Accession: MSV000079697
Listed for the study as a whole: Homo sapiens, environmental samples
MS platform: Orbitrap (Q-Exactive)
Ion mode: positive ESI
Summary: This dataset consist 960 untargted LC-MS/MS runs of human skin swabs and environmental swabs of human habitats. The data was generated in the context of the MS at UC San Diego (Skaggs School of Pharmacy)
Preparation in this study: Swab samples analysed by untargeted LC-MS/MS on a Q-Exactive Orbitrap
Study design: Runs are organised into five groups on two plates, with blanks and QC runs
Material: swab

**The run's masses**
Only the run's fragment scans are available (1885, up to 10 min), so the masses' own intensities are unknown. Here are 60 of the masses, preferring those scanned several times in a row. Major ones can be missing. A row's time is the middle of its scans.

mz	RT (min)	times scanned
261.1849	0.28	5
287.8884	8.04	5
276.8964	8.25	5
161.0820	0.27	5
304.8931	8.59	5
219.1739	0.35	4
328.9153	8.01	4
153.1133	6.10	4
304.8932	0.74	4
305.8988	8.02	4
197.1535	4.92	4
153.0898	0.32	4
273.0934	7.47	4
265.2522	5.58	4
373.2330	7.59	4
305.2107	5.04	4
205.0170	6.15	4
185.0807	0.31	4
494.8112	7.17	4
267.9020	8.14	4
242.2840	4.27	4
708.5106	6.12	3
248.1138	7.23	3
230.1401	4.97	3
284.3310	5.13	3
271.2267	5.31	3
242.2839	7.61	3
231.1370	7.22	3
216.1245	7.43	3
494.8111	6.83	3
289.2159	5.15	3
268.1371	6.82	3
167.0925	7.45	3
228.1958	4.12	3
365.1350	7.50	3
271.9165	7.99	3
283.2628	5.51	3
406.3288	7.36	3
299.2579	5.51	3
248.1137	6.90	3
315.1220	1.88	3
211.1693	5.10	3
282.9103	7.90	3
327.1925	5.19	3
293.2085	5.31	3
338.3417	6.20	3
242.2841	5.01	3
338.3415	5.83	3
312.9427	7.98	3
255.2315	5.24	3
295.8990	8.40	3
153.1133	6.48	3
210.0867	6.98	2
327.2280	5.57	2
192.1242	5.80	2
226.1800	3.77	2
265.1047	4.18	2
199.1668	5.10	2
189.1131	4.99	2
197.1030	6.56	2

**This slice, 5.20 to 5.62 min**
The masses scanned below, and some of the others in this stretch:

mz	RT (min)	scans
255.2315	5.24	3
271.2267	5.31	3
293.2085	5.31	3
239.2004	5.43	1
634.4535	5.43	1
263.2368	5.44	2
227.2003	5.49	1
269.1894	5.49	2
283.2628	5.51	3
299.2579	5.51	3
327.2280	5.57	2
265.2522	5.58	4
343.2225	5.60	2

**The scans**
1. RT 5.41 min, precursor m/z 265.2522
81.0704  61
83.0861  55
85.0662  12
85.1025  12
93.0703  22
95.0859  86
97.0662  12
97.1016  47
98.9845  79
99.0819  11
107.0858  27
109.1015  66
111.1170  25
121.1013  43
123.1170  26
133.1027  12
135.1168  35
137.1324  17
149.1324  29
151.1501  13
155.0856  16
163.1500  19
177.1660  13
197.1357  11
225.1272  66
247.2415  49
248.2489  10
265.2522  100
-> The ion is C18H33O+.
Peak formulas, by exact mass:
  265.2522 = C18H33O+ (precursor)
  247.2415 = C18H31+ loss of H2O
  149.1324 = C11H17+
  137.1324 = C10H17+
  135.1168 = C10H15+
  123.1170 = C9H15+
  121.1013 = C9H13+
  111.1170 = C8H15+
  109.1015 = C8H13+
  107.0858 = C8H11+
  97.1016 = C7H13+
  95.0859 = C7H11+
  93.0703 = C7H9+
  83.0861 = C6H11+
  81.0704 = C6H9+

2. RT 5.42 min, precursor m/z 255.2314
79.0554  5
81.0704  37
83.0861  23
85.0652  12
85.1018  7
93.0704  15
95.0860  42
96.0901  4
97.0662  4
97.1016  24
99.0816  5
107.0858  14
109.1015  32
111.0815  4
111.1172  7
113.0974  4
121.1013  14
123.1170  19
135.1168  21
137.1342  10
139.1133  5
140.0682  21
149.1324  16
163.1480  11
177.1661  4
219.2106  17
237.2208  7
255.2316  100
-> The ion is C16H31O2+.
Peak formulas, by exact mass:
  255.2316 = C16H31O2+ (precursor)
  237.2208 = C16H29O+ loss of H2O
  219.2106 = C16H27+ loss of 2 H2O
  135.1168 = C10H15+
  123.1170 = C9H15+
  121.1013 = C9H13+
  111.1172 = C8H15+
  111.0815 = C7H11O+
  109.1015 = C8H13+
  107.0858 = C8H11+
  99.0816 = C6H11O+
  97.1016 = C7H13+
  95.0860 = C7H11+
  93.0704 = C7H9+
  85.1018 = C6H13+
  85.0652 = C5H9O+
  83.0861 = C6H11+
  81.0704 = C6H9+

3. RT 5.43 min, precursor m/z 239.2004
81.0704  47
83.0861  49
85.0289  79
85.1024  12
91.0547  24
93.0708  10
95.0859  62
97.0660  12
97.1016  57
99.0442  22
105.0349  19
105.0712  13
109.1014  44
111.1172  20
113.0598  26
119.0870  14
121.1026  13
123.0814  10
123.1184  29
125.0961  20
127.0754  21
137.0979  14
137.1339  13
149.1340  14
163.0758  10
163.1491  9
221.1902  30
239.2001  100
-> The ion is C15H27O2+.
Peak formulas, by exact mass:
  239.2001 = C15H27O2+ (precursor)
  221.1902 = C15H25O+ loss of H2O
  163.1491 = C12H19+ loss of C3H8O2
  127.0754 = C7H11O2+
  125.0961 = C8H13O+
  123.0814 = C8H11O+
  113.0598 = C6H9O2+
  111.1172 = C8H15+
  109.1014 = C8H13+
  99.0442 = C5H7O2+
  97.1016 = C7H13+
  97.0660 = C6H9O+
  95.0859 = C7H11+
  93.0708 = C7H9+
  91.0547 = C7H7+
  85.0289 = C4H5O2+
  83.0861 = C6H11+
  81.0704 = C6H9+

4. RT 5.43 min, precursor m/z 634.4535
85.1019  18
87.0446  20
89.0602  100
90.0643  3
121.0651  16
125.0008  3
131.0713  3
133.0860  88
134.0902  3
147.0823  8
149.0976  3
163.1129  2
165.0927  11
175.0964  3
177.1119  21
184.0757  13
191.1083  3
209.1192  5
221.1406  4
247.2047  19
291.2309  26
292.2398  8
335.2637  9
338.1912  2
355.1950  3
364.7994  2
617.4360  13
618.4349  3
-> C33H60O10, [M+NH4]+: Nonoxynol-9 or an isomer (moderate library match). O(CCOCCOCCOCCOCCOCCOCCO)CCOCCOc1ccc(CCCCCCCCC)cc1. Compound class: Benzenoids > Phenol ethers.
Peak formulas, by exact mass:
  177.1119 = C8H17O4+
  175.0964 = C8H15O4+
  163.1129 = C11H15O+
  133.0860 = C6H13O3+
  131.0713 = C6H11O3+
  121.0651 = C8H9O+
  89.0602 = C4H9O2+
  87.0446 = C4H7O2+
  85.1019 = C6H13+

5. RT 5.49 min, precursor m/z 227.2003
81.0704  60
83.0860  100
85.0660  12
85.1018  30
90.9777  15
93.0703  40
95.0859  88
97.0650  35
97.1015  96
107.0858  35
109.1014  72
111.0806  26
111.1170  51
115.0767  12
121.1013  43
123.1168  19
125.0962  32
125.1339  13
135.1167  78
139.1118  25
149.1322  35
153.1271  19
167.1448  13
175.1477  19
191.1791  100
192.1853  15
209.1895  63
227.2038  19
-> Likely formula C14H26O2 ([M+H]+, ion C14H27O2+).
Structure candidates, most likely first:
  delta-Tetradecalactone, CCCCCCCCCC1CCCC(=O)O1 as [M+H]+ (25%)
  gamma-Tetradecalactone, CCCCCCCCCCC1CCC(=O)O1 as [M+H]+ (7%)
  hydroxytetradecanoate, CCCCCCCCCCCC(O)CC(=O)O as [M+H-H2O]+ (6%)
  none of these (62%)
Peak formulas, by exact mass:
  227.2038 = C14H27O2+ (precursor)
  209.1895 = C14H25O+ loss of H2O
  191.1791 = C14H23+ loss of 2 H2O
  175.1477 = C13H19+
  153.1271 = C10H17O+ loss of C4H10O
  149.1322 = C11H17+
  139.1118 = C9H15O+ loss of C5H12O
  125.0962 = C8H13O+
  123.1168 = C9H15+
  121.1013 = C9H13+
  111.1170 = C8H15+
  111.0806 = C7H11O+
  109.1014 = C8H13+
  107.0858 = C8H11+
  97.1015 = C7H13+
  97.0650 = C6H9O+
  95.0859 = C7H11+
  93.0703 = C7H9+
  85.1018 = C6H13+
  83.0860 = C6H11+
  81.0704 = C6H9+

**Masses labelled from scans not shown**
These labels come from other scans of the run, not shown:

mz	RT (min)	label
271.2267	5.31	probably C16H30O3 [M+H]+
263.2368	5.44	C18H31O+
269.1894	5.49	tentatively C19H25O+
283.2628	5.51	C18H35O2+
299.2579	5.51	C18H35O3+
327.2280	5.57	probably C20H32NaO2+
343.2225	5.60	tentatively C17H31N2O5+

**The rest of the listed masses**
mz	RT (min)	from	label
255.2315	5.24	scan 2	C16H31O2+
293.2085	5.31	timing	probably [M+Na]+ of the molecule that gives 271.2267 (C16H30O3)
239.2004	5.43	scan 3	C15H27O2+
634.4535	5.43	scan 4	tentatively Nonoxynol-9 or an isomer, C33H60O10 [M+NH4]+, usually a lab contaminant
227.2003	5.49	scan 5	probably C14H26O2 [M+H]+
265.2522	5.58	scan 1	C18H33O+

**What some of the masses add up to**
- At 5.31 min, 2 masses probably come from one molecule, C16H30O3: 271.2267 [M+H]+ and 293.2085 [M+Na]+.